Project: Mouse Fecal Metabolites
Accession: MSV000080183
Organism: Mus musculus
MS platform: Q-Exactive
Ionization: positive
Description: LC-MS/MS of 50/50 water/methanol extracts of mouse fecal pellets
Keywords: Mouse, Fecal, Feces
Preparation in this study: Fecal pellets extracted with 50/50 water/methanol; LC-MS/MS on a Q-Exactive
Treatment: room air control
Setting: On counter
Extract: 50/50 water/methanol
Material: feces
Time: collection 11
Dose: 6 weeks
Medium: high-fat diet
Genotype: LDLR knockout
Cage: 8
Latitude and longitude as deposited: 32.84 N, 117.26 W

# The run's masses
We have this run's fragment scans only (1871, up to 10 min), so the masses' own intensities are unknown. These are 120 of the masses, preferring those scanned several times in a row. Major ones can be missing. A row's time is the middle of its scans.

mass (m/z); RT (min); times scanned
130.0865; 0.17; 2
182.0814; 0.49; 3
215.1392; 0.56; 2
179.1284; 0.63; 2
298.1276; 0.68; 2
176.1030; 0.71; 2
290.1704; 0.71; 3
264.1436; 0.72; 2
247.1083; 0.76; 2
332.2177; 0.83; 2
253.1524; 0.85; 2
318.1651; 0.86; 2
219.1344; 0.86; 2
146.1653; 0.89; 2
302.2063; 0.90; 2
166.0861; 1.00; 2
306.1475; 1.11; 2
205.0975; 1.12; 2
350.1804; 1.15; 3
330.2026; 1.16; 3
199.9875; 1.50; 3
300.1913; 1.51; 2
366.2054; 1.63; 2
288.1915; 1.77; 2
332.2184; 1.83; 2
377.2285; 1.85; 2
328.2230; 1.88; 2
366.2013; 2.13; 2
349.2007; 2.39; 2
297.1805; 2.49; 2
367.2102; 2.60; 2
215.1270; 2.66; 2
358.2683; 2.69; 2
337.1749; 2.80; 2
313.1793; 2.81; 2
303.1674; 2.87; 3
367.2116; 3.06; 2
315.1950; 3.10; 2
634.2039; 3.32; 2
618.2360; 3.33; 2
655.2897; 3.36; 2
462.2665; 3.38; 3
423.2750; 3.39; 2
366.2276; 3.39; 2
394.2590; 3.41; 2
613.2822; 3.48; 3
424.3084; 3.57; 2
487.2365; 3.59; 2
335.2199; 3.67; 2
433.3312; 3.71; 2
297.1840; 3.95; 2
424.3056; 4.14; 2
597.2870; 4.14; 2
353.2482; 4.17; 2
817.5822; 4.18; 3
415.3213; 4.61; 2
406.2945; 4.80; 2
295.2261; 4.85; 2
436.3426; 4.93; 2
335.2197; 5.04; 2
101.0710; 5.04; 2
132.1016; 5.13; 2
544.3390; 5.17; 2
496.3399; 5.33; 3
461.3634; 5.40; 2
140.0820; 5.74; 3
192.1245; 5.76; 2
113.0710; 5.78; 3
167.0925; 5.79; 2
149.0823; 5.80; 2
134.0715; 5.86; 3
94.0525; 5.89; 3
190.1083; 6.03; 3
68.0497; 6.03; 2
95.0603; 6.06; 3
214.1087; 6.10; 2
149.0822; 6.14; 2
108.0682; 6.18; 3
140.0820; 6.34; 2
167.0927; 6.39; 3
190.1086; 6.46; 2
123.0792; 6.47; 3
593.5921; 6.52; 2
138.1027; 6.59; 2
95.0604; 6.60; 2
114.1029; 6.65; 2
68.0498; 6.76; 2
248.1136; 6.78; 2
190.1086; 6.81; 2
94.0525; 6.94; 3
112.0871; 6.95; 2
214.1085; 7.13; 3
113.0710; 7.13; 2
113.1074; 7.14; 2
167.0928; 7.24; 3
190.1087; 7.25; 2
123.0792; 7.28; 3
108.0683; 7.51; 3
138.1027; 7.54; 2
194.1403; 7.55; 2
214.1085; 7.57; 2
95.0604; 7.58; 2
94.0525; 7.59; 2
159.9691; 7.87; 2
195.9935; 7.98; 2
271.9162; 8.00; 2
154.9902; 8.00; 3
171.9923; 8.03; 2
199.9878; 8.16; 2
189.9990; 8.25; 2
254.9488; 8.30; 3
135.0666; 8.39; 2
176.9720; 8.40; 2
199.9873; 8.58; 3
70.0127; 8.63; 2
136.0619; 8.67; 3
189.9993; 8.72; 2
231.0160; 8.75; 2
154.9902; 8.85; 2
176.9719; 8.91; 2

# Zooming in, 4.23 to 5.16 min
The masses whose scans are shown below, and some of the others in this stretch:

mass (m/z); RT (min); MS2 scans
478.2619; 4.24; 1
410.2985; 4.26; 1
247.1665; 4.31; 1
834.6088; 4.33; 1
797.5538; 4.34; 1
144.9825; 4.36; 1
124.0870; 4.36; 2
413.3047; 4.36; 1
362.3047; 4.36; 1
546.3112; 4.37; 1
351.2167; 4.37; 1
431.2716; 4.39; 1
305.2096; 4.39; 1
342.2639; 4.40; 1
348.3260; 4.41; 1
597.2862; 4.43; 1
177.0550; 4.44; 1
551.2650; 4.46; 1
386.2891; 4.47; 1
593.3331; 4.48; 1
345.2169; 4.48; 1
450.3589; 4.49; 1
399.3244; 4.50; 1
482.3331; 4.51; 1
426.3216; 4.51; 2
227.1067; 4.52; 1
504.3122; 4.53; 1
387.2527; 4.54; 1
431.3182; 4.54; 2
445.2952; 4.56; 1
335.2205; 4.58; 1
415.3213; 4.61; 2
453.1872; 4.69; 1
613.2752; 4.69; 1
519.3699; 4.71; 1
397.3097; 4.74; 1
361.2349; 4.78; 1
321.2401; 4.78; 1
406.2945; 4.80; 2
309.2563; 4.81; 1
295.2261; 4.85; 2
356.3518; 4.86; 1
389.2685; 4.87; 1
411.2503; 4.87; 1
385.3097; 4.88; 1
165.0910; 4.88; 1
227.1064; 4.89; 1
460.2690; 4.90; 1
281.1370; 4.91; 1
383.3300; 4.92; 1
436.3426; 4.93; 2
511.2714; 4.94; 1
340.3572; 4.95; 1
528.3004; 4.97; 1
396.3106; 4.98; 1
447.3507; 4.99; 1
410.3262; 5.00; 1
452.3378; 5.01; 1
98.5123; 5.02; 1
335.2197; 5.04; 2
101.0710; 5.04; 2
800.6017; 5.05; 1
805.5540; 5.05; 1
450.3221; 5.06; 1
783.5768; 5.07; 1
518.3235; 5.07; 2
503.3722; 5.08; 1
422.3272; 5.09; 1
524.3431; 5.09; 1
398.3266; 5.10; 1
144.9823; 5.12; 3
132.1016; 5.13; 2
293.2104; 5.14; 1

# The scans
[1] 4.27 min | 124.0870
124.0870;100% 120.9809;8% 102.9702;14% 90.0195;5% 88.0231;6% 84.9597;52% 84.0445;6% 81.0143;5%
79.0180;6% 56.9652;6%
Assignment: Ion formula probably C6H10N3+. This spectrum alone may not be enough to confirm it.

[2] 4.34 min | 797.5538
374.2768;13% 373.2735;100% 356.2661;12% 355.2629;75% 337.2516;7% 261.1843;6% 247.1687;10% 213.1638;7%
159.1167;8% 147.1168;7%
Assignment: By mass alone: 159.1167 C12H15+, 147.1168 C11H15+.

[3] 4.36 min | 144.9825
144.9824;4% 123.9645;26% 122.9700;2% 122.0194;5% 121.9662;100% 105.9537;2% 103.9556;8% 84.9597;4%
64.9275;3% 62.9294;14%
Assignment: Reads as inorganic or metal-containing ion. Estimated probability 0.80.

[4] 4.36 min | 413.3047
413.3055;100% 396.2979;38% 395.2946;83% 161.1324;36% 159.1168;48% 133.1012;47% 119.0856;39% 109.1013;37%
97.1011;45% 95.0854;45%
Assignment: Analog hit: 3-Dehydrocholic acid | CC(CCC(=O)O)C1CCC2C3C(O)CC4CC(=O)CCC4(C)C3CC(O)C12C | [M+H-2H2O]+ | delta +42.0470 | +C3H6. That gives C27H41O3+. The scaffold is a hypothesis.
Peak formulas, by exact mass: m/z 413.3055 precursor | m/z 395.2946 C27H39O2+ (loss of H2O) | m/z 161.1324 C12H17+ | m/z 159.1168 C12H15+ | m/z 133.1012 C10H13+ | m/z 119.0856 C9H11+ | m/z 109.1013 C8H13+ | m/z 95.0854 C7H11+

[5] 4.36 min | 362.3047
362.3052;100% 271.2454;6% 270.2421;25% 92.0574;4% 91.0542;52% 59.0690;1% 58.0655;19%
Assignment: Likely C[N+](C)(CCCCCCCCCCCCCC(=O)O)Cc1ccccc1 or a close isomer (C23H40NO2, [M]+). Estimated probability 0.77.
Peak formulas, by exact mass: m/z 362.3052 precursor | m/z 270.2421 C16H32NO2+ (loss of C7H8) | m/z 91.0542 C7H7+ | m/z 58.0655 C3H8N+

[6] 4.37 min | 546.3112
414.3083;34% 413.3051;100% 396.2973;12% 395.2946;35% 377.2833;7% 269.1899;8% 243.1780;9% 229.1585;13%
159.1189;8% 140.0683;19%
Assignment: Ion formula probably C27H48NO8S+.

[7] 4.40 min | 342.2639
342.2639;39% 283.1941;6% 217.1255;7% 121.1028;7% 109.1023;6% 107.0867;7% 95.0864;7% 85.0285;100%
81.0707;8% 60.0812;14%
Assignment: The ion is C19H36NO4+. Estimated probability 1.00. Likely class: Fatty Acyls.
Peak formulas, by exact mass: m/z 342.2639 precursor | m/z 109.1023 C8H13+ | m/z 107.0867 C8H11+ | m/z 95.0864 C7H11+ | m/z 85.0285 C4H5O2+ | m/z 81.0707 C6H9+ | m/z 60.0812 C3H10N+

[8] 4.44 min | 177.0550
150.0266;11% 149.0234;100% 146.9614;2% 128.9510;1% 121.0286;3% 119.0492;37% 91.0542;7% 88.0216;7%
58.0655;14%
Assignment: Likely Monoethyl phthalate, CCOC(=O)c1ccccc1C(=O)O (C10H10O4, [M+H-H2O]+). Estimated probability 0.74.
Ranked candidates for C10H10O4 [M+H-H2O]+: Monoethyl phthalate, CCOC(=O)c1ccccc1C(=O)O (74%) | something else (26%)
Peak formulas, by exact mass: m/z 149.0234 C8H5O3+ (loss of C2H4) | m/z 119.0492 C8H7O+ (loss of C2H2O2) | m/z 91.0542 C7H7+ (loss of C3H2O3)

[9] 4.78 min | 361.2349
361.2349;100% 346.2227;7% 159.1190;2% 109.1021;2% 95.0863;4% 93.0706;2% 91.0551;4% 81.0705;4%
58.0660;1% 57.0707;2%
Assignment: Ion C20H34NaO4+, likely [M+Na]+ of C20H34O4; structure open. Estimated probability 0.91.
Peak formulas, by exact mass: m/z 361.2349 precursor | m/z 109.1021 C8H13+ | m/z 95.0863 C7H11+ | m/z 93.0706 C7H9+ | m/z 91.0551 C7H7+ | m/z 81.0705 C6H9+ | m/z 57.0707 C4H9+

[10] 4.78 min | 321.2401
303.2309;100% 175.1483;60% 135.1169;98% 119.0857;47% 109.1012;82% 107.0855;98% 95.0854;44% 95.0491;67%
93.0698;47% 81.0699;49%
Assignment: Ion C20H33O3+, likely [M+H]+ of C20H32O3; structure open. Estimated probability 0.77.
Peak formulas, by exact mass: m/z 303.2309 C20H31O2+ (loss of H2O) | m/z 175.1483 C13H19+ (loss of C7H14O3) | m/z 135.1169 C10H15+ (loss of C10H18O3) | m/z 119.0857 C9H11+ | m/z 109.1012 C8H13+ | m/z 107.0855 C8H11+ | m/z 95.0854 C7H11+ | m/z 95.0491 C6H7O+ | m/z 93.0698 C7H9+ | m/z 81.0699 C6H9+

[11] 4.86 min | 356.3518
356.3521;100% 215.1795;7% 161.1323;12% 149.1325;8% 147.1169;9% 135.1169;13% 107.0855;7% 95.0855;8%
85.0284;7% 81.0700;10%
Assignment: Ion formula probably C22H46NO2+. Estimated probability 0.52.
Peak formulas, by exact mass: m/z 356.3521 precursor | m/z 161.1323 C12H17+ | m/z 149.1325 C11H17+ | m/z 147.1169 C11H15+ | m/z 135.1169 C10H15+ | m/z 107.0855 C8H11+ | m/z 95.0855 C7H11+ | m/z 85.0284 C4H5O2+ | m/z 81.0700 C6H9+

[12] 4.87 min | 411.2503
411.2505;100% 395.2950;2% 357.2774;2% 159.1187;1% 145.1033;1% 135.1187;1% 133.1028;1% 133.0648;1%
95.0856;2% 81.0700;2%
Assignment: Ion formula probably C24H36NaO4+. A better scan would help confirm this.

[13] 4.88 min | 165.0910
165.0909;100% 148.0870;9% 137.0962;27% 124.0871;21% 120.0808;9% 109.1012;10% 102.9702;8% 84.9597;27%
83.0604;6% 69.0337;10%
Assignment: Losses from the precursor: CO to 137.0962. By mass alone: 120.0808 C8H10N+, 109.1012 C8H13+.

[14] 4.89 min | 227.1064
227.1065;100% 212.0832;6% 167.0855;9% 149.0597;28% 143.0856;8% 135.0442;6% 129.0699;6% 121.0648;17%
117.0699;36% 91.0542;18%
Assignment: Tentatively Pinosylvin methyl ether, COc1cc(O)cc(C=Cc2ccccc2)c1 (C15H14O2, [M+H]+). Estimated probability 0.65.
Ranked candidates for C15H14O2 [M+H]+: Pinosylvin methyl ether, COc1cc(O)cc(C=Cc2ccccc2)c1 (65%) | C=C1C(OC)=CC(=O)C1C=Cc1ccccc1 (4%) | 5-methoxy-2-[(E)-2-phenylethenyl]phenol, COc1ccc(C=Cc2ccccc2)c(O)c1 (3%) | something else (28%)
Peak formulas, by exact mass: m/z 227.1065 precursor | m/z 212.0832 C14H12O2+• | m/z 167.0855 C13H11+ (loss of C2H4O2) | m/z 149.0597 C9H9O2+ (loss of C6H6) | m/z 143.0856 C11H11+ (loss of C4H4O2) | m/z 135.0442 C8H7O2+ (loss of C7H8) | m/z 129.0699 C10H9+ (loss of C5H6O2) | m/z 121.0648 C8H9O+ (loss of C7H6O) | m/z 117.0699 C9H9+ (loss of C6H6O2) | m/z 91.0542 C7H7+ (loss of C8H8O2)

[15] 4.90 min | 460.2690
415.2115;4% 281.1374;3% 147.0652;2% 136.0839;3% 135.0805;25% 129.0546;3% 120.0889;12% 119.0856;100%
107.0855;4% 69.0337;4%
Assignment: By mass alone: 119.0856 C9H11+. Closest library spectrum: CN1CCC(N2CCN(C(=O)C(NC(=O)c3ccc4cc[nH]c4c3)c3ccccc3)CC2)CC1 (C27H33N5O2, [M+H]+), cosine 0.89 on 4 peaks; too weak to name it.

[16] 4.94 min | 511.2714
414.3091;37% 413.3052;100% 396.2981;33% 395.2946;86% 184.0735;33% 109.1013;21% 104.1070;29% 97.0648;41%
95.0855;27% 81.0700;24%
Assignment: By mass alone: 109.1013 C8H13+, 104.1070 C5H14NO+, 95.0855 C7H11+, 81.0700 C6H9+.

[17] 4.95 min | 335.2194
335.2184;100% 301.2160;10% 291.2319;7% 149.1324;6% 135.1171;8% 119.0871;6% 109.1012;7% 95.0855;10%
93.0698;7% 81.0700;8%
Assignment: Ion formula probably C18H32NaO4+.

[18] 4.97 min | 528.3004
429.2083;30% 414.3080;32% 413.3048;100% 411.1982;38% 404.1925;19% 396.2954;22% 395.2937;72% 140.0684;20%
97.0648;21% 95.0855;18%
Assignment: Ion C27H46NO7S+, likely [M+NH4]+ of C27H42O7S; structure open.

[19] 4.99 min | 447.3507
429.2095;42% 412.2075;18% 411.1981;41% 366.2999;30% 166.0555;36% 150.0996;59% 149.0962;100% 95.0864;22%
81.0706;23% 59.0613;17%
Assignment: By mass alone: 95.0864 C7H11+, 81.0706 C6H9+, 59.0613 C2H7N2+.

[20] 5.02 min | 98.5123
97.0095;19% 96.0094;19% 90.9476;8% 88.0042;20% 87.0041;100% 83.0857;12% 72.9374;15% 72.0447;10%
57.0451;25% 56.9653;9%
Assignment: Unknown.

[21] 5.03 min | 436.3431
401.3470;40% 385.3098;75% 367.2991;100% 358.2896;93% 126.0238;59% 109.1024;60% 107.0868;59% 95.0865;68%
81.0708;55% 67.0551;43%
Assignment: Ion formula probably C26H46NO4+.

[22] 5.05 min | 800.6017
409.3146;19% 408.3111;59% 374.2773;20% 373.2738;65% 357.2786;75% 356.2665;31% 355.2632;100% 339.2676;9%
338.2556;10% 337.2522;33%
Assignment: Ion formula probably C48H82NO8+. Another ion of the same compound would help confirm this. Estimated probability 0.80.
Peak formulas, by exact mass: m/z 408.3111 C24H42NO4+ | m/z 373.2738 C24H37O3+ | m/z 357.2786 C24H37O2+ | m/z 355.2632 C24H35O2+ | m/z 339.2676 C24H35O+ | m/z 337.2522 C24H33O+

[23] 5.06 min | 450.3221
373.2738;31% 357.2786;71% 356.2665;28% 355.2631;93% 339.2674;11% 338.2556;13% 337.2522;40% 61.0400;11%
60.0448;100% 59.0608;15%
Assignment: Ion formula probably C26H44NO5+. Estimated probability 0.90. Likely class: Steroids and steroid derivatives.
Peak formulas, by exact mass: m/z 373.2738 C24H37O3+ (loss of C2H7NO2) | m/z 357.2786 C24H37O2+ (loss of C2H7NO3) | m/z 355.2631 C24H35O2+ | m/z 339.2674 C24H35O+ | m/z 337.2522 C24H33O+

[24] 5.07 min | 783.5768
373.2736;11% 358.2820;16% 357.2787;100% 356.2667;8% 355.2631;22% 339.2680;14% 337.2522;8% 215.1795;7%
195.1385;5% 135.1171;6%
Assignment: Tentatively CC(CCC(=O)O)C1CCC2C3C(O)CC4CC(OC(=O)CCC(C)C5CCC6C7C(O)CC8CC(O)CCC8(C)C7CC(O)C56C)CCC4(C)C3CCC12C or a related isomer (C48H78O8, [M+H]+). Estimated probability 0.51.
Ranked candidates for C48H78O8 [M+H]+: CC(CCC(=O)O)C1CCC2C3C(O)CC4CC(OC(=O)CCC(C)C5CCC6C7C(O)CC8CC(O)CCC8(C)C7CC(O)C56C)CCC4(C)C3CCC12C (38%) | CC(CCC(=O)OC1CCC2(C)C(C1)CC(O)C1C2CC(O)C2(C)C(C(C)CCC(=O)O)CCC12)C1CCC2C3CCC4CC(O)CCC4(C)C3CC(O)C12C (10%) | CC(CCC(=O)OC1CCC2(C)C(C1)CC(O)C1C2CC(O)C2(C)C(C(C)CCC(=O)O)CCC12)C1CCC2C3C(O)CC4CC(O)CCC4(C)C3CCC12C (7%) | something else (45%)
Peak formulas, by exact mass: m/z 373.2736 C24H37O3+ | m/z 357.2787 C24H37O2+ | m/z 355.2631 C24H35O2+ | m/z 339.2680 C24H35O+ | m/z 337.2522 C24H33O+ | m/z 215.1795 C16H23+ | m/z 195.1385 C12H19O2+ | m/z 135.1171 C10H15+

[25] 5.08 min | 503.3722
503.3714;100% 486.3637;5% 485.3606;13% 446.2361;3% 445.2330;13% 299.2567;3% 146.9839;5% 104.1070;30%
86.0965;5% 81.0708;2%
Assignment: Losses from the precursor: H2O to 485.3606. By mass alone: 104.1070 C5H14NO+, 86.0965 C5H12N+, 81.0708 C6H9+.

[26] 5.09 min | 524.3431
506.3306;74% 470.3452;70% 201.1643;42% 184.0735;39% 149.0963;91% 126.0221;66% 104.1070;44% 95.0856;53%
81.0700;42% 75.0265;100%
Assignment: Losses from the precursor: H2O to 506.3306. By mass alone: 104.1070 C5H14NO+, 95.0856 C7H11+, 81.0700 C6H9+. Tentative formulas, best first: C29H50NO5S+, score 0.38. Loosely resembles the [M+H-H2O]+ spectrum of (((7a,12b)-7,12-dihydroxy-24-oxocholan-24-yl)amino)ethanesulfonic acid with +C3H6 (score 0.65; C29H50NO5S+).

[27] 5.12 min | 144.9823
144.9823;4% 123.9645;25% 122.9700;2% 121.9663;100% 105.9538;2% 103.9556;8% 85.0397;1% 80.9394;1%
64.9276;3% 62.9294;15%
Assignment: Reads as inorganic or metal-containing ion. Estimated probability 0.80.

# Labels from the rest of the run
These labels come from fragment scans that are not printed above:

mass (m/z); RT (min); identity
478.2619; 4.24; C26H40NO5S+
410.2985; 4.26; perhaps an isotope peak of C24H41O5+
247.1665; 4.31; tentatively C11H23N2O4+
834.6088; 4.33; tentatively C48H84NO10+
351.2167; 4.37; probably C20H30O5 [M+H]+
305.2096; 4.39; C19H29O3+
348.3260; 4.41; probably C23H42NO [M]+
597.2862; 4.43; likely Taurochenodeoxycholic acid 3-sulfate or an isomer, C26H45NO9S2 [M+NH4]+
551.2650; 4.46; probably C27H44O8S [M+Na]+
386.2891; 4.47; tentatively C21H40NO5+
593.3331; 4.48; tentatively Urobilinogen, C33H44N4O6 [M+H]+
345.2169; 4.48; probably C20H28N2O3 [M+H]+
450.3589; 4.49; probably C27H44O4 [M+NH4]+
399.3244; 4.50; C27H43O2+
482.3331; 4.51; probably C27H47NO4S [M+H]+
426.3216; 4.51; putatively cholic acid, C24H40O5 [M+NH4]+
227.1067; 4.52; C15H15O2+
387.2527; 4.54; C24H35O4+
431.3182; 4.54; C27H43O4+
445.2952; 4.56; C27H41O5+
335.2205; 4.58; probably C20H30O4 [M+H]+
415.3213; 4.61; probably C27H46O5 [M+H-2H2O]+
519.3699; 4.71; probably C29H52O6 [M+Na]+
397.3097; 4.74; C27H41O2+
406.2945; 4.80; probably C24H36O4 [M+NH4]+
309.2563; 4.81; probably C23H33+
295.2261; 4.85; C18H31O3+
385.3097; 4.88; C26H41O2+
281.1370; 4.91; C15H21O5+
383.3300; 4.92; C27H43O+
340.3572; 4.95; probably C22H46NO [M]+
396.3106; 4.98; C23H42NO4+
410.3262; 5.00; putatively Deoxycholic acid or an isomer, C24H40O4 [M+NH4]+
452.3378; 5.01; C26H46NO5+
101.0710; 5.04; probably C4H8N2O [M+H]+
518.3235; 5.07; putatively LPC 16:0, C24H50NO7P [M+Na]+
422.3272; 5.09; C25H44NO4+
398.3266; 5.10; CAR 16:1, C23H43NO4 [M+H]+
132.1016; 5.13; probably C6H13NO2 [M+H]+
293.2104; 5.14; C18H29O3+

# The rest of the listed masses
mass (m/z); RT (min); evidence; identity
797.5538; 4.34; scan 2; unlabelled
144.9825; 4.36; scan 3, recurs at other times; probably an inorganic or metal-containing ion (perhaps background, or a peak's tail)
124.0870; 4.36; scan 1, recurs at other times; tentatively C6H10N3+ (perhaps background, or a peak's tail)
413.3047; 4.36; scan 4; C27H41O3+
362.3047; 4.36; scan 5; likely C[N+](C)(CCCCCCCCCCCCCC(=O)O)Cc1ccccc1 or an isomer, C23H40NO2 [M]+
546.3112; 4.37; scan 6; tentatively C27H48NO8S+
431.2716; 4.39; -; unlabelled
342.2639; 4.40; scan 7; C19H36NO4+
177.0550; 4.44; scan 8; likely Monoethyl phthalate, C10H10O4 [M+H-H2O]+, usually a lab contaminant
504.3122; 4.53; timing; probably [M+Na]+ of the molecule that gives 482.3331 (C27H47NO4S)
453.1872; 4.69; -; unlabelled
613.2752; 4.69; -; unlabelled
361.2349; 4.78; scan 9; probably C20H34O4 [M+Na]+
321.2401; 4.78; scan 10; probably C20H32O3 [M+H]+
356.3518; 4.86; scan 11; tentatively C22H46NO2+
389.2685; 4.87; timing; probably [M+H]+ of the molecule that gives 406.2945 (C24H36O4)
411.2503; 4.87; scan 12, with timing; probably [M+Na]+ of the molecule that gives 406.2945 (C24H36O4)
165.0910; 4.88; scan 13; unlabelled
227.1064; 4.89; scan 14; tentatively Pinosylvin methyl ether, C15H14O2 [M+H]+
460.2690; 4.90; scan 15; unlabelled
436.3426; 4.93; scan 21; tentatively C26H46NO4+
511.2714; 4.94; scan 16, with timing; probably [M+H]+ of the molecule that gives 528.3004 (C27H42O7S)
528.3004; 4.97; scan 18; probably C27H42O7S [M+NH4]+
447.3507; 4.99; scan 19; unlabelled
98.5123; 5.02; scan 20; unlabelled
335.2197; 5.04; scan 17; tentatively C18H32NaO4+
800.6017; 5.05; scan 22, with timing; probably [M+NH4]+ of the molecule that gives 783.5768 (C48H78O8)
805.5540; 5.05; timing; probably [M+Na]+ of the molecule that gives 783.5768 (C48H78O8)
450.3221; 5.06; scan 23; tentatively C26H44NO5+
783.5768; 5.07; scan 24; tentatively CC(CCC(=O)O)C1CCC2C3C(O)CC4CC(OC(=O)CCC(C)C5CCC6C7C(O)CC8CC(O)CCC8(C)C7CC(O)C56C)CCC4(C)C3CCC12C or an isomer, C48H78O8 [M+H]+
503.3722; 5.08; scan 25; unlabelled
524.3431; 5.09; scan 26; unlabelled
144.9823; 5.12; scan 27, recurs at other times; probably an inorganic or metal-containing ion (perhaps background, or a peak's tail)

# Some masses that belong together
- At 4.51 min, 2 masses probably come from one molecule, C27H47NO4S: 482.3331 [M+H]+ and 504.3122 [M+Na]+.
- At 4.80 min, 3 masses probably come from one molecule, C24H36O4: 406.2945 [M+NH4]+, 389.2685 [M+H]+ and 411.2503 [M+Na]+.
- At 4.97 min, 2 masses probably come from one molecule, C27H42O7S: 528.3004 [M+NH4]+ and 511.2714 [M+H]+.
- At 5.07 min, 3 masses probably come from one molecule, tentatively CC(CCC(=O)O)C1CCC2C3C(O)CC4CC(OC(=O)CCC(C)C5CCC6C7C(O)CC8CC(O)CCC8(C)C7CC(O)C56C)CCC4(C)C3CCC12C or an isomer (C48H78O8): 783.5768 [M+H]+, 805.5540 [M+Na]+ and 800.6017 [M+NH4]+.